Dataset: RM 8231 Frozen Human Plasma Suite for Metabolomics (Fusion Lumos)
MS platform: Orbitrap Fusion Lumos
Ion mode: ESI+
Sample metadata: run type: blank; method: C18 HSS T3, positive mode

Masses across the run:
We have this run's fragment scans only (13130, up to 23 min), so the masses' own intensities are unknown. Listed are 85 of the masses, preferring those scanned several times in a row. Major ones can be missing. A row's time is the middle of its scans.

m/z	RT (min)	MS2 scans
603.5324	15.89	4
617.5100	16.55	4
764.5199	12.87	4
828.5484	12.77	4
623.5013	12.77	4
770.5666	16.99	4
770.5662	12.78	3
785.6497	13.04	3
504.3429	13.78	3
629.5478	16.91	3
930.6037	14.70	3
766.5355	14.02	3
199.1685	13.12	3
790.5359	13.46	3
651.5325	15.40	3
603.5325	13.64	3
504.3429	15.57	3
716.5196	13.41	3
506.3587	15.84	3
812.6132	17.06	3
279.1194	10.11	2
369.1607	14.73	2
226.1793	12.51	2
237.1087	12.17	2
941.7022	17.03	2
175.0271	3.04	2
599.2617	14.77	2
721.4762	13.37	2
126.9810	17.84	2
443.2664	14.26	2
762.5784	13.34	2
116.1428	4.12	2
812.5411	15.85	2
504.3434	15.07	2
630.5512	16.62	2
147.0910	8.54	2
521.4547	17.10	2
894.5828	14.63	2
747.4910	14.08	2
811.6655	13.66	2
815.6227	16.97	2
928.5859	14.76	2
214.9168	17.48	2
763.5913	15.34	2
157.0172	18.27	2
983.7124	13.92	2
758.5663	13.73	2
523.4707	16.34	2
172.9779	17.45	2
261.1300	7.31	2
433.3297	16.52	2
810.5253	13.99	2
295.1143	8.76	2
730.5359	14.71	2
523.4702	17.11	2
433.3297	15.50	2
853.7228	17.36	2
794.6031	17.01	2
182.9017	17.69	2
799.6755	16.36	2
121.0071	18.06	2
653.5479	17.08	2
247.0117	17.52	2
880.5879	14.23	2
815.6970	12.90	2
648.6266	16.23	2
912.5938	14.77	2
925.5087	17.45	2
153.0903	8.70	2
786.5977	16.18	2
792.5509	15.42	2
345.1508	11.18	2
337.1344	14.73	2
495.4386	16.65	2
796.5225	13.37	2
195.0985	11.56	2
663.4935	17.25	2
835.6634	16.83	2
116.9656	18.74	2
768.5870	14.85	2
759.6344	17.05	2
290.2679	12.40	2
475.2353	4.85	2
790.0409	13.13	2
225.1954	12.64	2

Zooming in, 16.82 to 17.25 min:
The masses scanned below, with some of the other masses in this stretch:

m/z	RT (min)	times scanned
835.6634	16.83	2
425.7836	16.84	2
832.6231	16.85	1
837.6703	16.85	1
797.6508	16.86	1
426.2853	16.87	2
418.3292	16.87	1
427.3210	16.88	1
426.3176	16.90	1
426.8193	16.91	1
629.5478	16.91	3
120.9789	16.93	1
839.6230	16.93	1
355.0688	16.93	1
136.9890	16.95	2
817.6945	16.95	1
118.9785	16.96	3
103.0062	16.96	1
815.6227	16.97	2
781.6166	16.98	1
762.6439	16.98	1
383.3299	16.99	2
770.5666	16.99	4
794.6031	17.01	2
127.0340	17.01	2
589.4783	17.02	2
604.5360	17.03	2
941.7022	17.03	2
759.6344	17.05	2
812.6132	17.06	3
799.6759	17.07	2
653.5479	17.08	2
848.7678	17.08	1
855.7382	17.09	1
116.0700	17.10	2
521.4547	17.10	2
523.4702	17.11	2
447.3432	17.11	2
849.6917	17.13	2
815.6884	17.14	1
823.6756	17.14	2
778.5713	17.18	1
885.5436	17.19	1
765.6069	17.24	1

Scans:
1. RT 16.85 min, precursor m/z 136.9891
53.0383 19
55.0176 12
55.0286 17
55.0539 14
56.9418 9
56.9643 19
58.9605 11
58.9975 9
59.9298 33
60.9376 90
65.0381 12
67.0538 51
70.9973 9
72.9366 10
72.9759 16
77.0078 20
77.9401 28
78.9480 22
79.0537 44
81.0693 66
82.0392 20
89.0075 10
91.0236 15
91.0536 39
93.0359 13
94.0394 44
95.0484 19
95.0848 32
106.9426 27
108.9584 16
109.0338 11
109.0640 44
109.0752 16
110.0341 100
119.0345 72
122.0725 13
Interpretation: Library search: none. No formula scored well. Precursor loses C2H4 to 108.9584. Fragments with one fitting formula: 55.0176 C3H3O+.

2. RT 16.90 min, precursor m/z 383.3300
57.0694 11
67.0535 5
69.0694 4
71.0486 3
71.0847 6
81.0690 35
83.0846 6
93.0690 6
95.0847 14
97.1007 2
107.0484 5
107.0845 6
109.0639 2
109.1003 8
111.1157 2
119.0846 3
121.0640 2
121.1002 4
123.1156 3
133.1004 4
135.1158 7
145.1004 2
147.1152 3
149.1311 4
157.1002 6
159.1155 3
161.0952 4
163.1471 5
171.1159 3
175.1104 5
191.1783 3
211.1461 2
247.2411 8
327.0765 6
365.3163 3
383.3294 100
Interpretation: [M+H]+ of C27H42O; a weak lead is 3,5-cholestadien-7-one, CC(C)CCCC(C)C1CCC2C3C(=O)C=C4C=CCCC4(C)C3CCC12C or something close to it.
Possible structures for C27H42O [M+H]+ (probability): 3,5-cholestadien-7-one, CC(C)CCCC(C)C1CCC2C3C(=O)C=C4C=CCCC4(C)C3CCC12C, p=0.41 | CC(C)CCCC(C)C1CCC2C3=CC=C4CC(=O)CCC4(C)C3CCC21C, p=0.20 | CC(C)CCCC(C)C1CCC2C3=CC(=O)C4CC=CCC4(C)C3CCC21C, p=0.06 | not listed, p=0.33
Annotated peaks: 383.3294 C27H43O+ precursor | 365.3163 C27H41+ loss of H2O | 247.2411 C18H31+ | 211.1461 C16H19+ | 191.1783 C14H23+ | 175.1104 C12H15O+ | 171.1159 C13H15+ | 163.1471 C12H19+ | 161.0952 C11H13O+ | 159.1155 C12H15+ | 157.1002 C12H13+ | 149.1311 C11H17+ | 147.1152 C11H15+ | 145.1004 C11H13+ | 135.1158 C10H15+ | 133.1004 C10H13+ | 123.1156 C9H15+ | 121.1002 C9H13+ | 121.0640 C8H9O+ | 119.0846 C9H11+ | 111.1157 C8H15+ | 109.1003 C8H13+ | 109.0639 C7H9O+ | 107.0845 C8H11+ | 107.0484 C7H7O+ | 97.1007 C7H13+ | 95.0847 C7H11+ | 93.0690 C7H9+ | 83.0846 C6H11+ | 81.0690 C6H9+ | 71.0847 C5H11+ | 71.0486 C4H7O+ | 69.0694 C5H9+ | 67.0535 C5H7+ | 57.0694 C4H9+

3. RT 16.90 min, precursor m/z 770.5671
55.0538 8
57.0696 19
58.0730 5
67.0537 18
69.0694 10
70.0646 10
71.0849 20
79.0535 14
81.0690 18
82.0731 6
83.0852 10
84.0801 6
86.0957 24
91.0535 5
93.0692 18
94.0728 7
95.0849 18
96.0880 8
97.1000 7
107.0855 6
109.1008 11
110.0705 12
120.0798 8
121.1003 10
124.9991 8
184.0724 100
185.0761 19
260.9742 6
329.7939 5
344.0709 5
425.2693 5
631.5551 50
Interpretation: Tentative composition C43H81NO8P+.
Annotated peaks: 184.0724 C5H15NO4P+ | 124.9991 C2H6O4P+ | 121.1003 C9H13+ | 120.0798 C8H10N+ | 109.1008 C8H13+ | 107.0855 C8H11+ | 97.1000 C7H13+ | 95.0849 C7H11+ | 93.0692 C7H9+ | 91.0535 C7H7+ | 86.0957 C5H12N+ | 84.0801 C5H10N+ | 83.0852 C6H11+ | 81.0690 C6H9+ | 79.0535 C6H7+ | 71.0849 C5H11+ | 70.0646 C4H8N+ | 69.0694 C5H9+ | 67.0537 C5H7+ | 57.0696 C4H9+ | 55.0538 C4H7+

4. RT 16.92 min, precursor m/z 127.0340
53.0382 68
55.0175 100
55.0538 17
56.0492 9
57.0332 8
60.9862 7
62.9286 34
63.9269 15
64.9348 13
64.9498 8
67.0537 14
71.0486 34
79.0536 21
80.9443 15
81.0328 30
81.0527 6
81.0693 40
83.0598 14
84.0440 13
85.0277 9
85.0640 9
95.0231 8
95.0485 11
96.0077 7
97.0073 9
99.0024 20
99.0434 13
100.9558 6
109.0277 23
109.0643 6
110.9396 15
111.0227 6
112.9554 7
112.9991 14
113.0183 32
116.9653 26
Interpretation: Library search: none. No formula scored well. Precursor loses C2H4 to 99.0024. Fragments with one fitting formula: 71.0486 C4H7O+, 53.0382 C4H5+.

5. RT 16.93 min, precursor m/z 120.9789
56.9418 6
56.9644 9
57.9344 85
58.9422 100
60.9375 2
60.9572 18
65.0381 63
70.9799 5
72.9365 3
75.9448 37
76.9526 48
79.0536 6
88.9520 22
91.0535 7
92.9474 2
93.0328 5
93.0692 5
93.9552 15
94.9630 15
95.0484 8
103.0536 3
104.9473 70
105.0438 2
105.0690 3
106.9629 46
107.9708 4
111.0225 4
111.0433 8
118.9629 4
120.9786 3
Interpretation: Likely inorganic or metal-containing ion.

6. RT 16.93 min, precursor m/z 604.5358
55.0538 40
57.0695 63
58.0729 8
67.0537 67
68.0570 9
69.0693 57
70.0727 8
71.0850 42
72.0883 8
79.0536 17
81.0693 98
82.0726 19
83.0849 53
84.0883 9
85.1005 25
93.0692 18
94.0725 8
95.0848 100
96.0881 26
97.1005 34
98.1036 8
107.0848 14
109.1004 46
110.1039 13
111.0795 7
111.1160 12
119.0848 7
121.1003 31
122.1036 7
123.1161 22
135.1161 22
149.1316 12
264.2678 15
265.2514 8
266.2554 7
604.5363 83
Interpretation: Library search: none. No formula scored well. Fragments with one fitting formula: 149.1316 C11H17+, 135.1161 C10H15+, 123.1161 C9H15+, 121.1003 C9H13+, 119.0848 C9H11+, 111.1160 C8H15+, 111.0795 C7H11O+, 109.1004 C8H13+, 107.0848 C8H11+, 97.1005 C7H13+, 95.0848 C7H11+, 93.0692 C7H9+, 85.1005 C6H13+, 83.0849 C6H11+, 81.0693 C6H9+, 79.0536 C6H7+, 71.0850 C5H11+, 69.0693 C5H9+, 67.0537 C5H7+, 57.0695 C4H9+, 55.0538 C4H7+.

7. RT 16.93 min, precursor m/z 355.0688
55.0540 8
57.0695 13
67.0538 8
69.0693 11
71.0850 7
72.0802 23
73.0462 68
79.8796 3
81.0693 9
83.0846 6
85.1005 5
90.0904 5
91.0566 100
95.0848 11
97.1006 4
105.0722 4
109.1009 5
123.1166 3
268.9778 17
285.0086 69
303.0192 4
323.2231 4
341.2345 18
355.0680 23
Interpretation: Likely metal adduct ion.

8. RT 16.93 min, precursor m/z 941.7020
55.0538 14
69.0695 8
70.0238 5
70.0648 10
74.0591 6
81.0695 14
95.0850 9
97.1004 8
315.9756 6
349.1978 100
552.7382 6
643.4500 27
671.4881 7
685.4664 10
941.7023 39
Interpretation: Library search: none. No formula scored well. Fragments with one fitting formula: 97.1004 C7H13+, 95.0850 C7H11+, 81.0695 C6H9+, 74.0591 C3H8NO+, 70.0648 C4H8N+, 69.0695 C5H9+, 55.0538 C4H7+.

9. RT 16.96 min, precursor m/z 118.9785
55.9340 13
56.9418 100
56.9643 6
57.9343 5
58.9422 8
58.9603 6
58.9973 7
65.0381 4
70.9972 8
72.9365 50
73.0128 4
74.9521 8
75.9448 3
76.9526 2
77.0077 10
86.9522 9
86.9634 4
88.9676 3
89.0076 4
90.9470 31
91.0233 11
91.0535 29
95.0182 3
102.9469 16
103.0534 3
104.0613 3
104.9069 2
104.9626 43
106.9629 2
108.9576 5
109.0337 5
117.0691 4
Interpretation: Likely inorganic or metal-containing ion.

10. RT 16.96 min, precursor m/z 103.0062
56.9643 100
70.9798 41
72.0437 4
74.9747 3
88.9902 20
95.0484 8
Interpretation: Reads as calcium adduct ion (CaC2H7O2+).

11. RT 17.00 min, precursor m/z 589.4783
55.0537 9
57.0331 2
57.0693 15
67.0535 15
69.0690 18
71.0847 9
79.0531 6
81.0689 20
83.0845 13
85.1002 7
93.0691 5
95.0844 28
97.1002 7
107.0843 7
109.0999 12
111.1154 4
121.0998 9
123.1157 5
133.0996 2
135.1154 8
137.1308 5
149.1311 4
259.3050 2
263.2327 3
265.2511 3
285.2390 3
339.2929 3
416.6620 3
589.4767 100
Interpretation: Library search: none. Tentative formulas, best first: C35H66NaO5+, score 0.14. Fragments with one fitting formula: 149.1311 C11H17+, 135.1154 C10H15+, 123.1157 C9H15+, 121.0998 C9H13+, 109.0999 C8H13+, 107.0843 C8H11+, 97.1002 C7H13+, 95.0844 C7H11+, 93.0691 C7H9+, 85.1002 C6H13+, 83.0845 C6H11+, 81.0689 C6H9+, 79.0531 C6H7+, 71.0847 C5H11+, 69.0690 C5H9+, 67.0535 C5H7+, 57.0693 C4H9+, 57.0331 C3H5O+, 55.0537 C4H7+.

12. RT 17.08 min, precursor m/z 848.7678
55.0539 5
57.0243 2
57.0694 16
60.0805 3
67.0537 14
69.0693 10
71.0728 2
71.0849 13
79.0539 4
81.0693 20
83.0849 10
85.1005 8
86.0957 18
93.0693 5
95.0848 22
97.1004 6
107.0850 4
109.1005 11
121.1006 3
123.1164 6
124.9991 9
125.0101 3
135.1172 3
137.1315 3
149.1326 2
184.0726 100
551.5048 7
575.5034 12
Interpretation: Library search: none. No formula scored well. Fragments with one fitting formula: 123.1164 C9H15+, 109.1005 C8H13+, 97.1004 C7H13+, 95.0848 C7H11+, 93.0693 C7H9+, 86.0957 C5H12N+, 85.1005 C6H13+, 83.0849 C6H11+, 81.0693 C6H9+, 71.0849 C5H11+, 69.0693 C5H9+, 67.0537 C5H7+, 57.0694 C4H9+, 55.0539 C4H7+.

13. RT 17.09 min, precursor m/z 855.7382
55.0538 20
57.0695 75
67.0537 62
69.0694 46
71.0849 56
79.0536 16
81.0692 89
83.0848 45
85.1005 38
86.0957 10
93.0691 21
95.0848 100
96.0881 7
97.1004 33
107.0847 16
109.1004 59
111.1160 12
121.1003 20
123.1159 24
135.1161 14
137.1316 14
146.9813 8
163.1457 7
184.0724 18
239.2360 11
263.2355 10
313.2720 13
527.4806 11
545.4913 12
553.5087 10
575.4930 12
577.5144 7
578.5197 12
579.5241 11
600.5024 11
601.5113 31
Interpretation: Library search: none. No formula scored well. Fragments with one fitting formula: 137.1316 C10H17+, 135.1161 C10H15+, 123.1159 C9H15+, 121.1003 C9H13+, 111.1160 C8H15+, 109.1004 C8H13+, 107.0847 C8H11+, 97.1004 C7H13+, 95.0848 C7H11+, 93.0691 C7H9+, 86.0957 C5H12N+, 85.1005 C6H13+, 83.0848 C6H11+, 81.0692 C6H9+, 79.0536 C6H7+, 71.0849 C5H11+, 69.0694 C5H9+, 67.0537 C5H7+, 57.0695 C4H9+, 55.0538 C4H7+.

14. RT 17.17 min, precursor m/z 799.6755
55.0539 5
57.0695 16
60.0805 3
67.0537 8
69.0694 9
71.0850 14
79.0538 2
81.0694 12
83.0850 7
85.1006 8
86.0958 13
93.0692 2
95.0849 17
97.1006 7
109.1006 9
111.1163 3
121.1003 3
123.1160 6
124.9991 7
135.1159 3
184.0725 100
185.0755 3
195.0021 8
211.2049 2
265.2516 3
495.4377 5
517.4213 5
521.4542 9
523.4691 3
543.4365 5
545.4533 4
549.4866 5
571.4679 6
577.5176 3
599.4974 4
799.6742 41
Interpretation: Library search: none. No formula scored well. Fragments with one fitting formula: 123.1160 C9H15+, 109.1006 C8H13+, 97.1006 C7H13+, 95.0849 C7H11+, 86.0958 C5H12N+, 85.1006 C6H13+, 83.0850 C6H11+, 81.0694 C6H9+, 71.0850 C5H11+, 69.0694 C5H9+, 67.0537 C5H7+, 57.0695 C4H9+, 55.0539 C4H7+.

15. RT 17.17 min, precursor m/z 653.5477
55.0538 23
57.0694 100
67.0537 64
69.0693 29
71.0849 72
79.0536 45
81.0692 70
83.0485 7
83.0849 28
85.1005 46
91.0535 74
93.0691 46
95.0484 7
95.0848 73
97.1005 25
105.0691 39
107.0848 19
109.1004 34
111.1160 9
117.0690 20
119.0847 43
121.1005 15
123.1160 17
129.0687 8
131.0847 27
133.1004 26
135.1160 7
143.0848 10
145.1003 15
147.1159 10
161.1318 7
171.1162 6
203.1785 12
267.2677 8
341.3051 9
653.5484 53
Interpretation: Ion C43H73O4+, likely [M+H-H2O]+ of C43H74O5; structure open.
Annotated peaks: 653.5484 C43H73O4+ precursor | 203.1785 C15H23+ | 171.1162 C13H15+ | 161.1318 C12H17+ | 147.1159 C11H15+ | 145.1003 C11H13+ | 143.0848 C11H11+ | 135.1160 C10H15+ | 133.1004 C10H13+ | 131.0847 C10H11+ | 129.0687 C10H9+ | 123.1160 C9H15+ | 121.1005 C9H13+ | 119.0847 C9H11+ | 117.0690 C9H9+ | 111.1160 C8H15+ | 109.1004 C8H13+ | 107.0848 C8H11+ | 105.0691 C8H9+ | 97.1005 C7H13+ | 95.0848 C7H11+ | 95.0484 C6H7O+ | 93.0691 C7H9+ | 91.0535 C7H7+ | 85.1005 C6H13+ | 83.0849 C6H11+ | 83.0485 C5H7O+ | 81.0692 C6H9+ | 79.0536 C6H7+ | 71.0849 C5H11+ | 69.0693 C5H9+ | 67.0537 C5H7+ | 57.0694 C4H9+ | 55.0538 C4H7+

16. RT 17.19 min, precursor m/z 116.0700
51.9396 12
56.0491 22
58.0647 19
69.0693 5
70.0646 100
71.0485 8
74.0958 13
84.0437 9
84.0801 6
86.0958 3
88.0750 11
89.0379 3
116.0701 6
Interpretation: Tentatively Proline, O=C(O)C1CCCN1 (C5H9NO2, [M+H]+). Likely class: Carboxylic acids and derivatives.
Possible structures for C5H9NO2 [M+H]+ (probability): Proline, O=C(O)C1CCCN1, p=0.68 | not listed, p=0.32
Annotated peaks: 116.0701 C5H10NO2+ precursor | 88.0750 C4H10NO+ loss of CO | 84.0437 C4H6NO+ loss of CH4O | 71.0485 C4H7O+ loss of CH3NO | 70.0646 C4H8N+ loss of CH2O2 | 58.0647 C3H8N+ loss of C2H2O2 | 56.0491 C3H6N+ loss of C2H4O2

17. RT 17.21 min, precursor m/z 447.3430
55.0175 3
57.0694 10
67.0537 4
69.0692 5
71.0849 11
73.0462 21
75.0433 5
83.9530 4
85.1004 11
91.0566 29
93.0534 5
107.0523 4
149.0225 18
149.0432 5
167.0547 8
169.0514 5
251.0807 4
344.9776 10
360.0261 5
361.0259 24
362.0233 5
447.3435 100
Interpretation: Ion formula C26H48NaO4+; adduct and structure open.

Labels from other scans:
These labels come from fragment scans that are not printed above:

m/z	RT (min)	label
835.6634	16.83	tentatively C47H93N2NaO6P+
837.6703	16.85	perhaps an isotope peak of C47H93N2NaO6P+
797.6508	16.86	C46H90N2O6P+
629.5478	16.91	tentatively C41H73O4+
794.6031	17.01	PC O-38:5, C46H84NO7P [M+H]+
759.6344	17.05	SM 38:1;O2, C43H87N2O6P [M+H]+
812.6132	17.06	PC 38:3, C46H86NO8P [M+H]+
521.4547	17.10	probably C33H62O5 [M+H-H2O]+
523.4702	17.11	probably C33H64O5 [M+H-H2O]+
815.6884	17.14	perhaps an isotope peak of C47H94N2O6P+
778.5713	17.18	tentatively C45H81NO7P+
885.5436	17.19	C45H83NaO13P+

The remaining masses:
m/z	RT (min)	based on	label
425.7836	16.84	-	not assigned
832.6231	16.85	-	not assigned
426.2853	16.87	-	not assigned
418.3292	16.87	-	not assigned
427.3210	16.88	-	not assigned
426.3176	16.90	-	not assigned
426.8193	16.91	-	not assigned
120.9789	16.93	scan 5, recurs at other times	probably an inorganic or metal-containing ion (perhaps background, or a peak's tail)
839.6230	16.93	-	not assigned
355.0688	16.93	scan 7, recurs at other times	probably a metal adduct ion (perhaps background, or a peak's tail)
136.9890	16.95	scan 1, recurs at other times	not assigned (perhaps background, or a peak's tail)
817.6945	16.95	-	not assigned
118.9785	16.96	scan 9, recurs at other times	probably an inorganic or metal-containing ion (perhaps background, or a peak's tail)
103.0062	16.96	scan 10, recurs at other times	probably a calcium adduct ion (perhaps background, or a peak's tail)
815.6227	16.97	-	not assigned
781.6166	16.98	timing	probably [M+Na]+ of the molecule that gives 759.6344 (SM 38:1;O2)
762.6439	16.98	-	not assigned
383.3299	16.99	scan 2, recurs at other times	tentatively 3,5-cholestadien-7-one or an isomer, C27H42O [M+H]+ (perhaps background, or a peak's tail)
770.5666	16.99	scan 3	tentatively C43H81NO8P+
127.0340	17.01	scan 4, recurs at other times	not assigned (perhaps background, or a peak's tail)
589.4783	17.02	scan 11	not assigned
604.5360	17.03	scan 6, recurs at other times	not assigned (perhaps background, or a peak's tail)
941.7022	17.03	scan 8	not assigned
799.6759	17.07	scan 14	not assigned
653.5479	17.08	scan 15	probably C43H74O5 [M+H-H2O]+
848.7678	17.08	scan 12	not assigned
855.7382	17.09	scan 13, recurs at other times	not assigned (perhaps background, or a peak's tail)
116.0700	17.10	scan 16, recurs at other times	tentatively Proline, C5H9NO2 [M+H]+ (perhaps background, or a peak's tail)
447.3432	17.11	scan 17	probably C26H48NaO4+
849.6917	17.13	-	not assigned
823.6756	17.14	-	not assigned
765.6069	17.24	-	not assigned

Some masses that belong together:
- At 17.05 min, 2 masses probably come from one molecule, SM 38:1;O2 (C43H87N2O6P): 759.6344 [M+H]+ and 781.6166 [M+Na]+.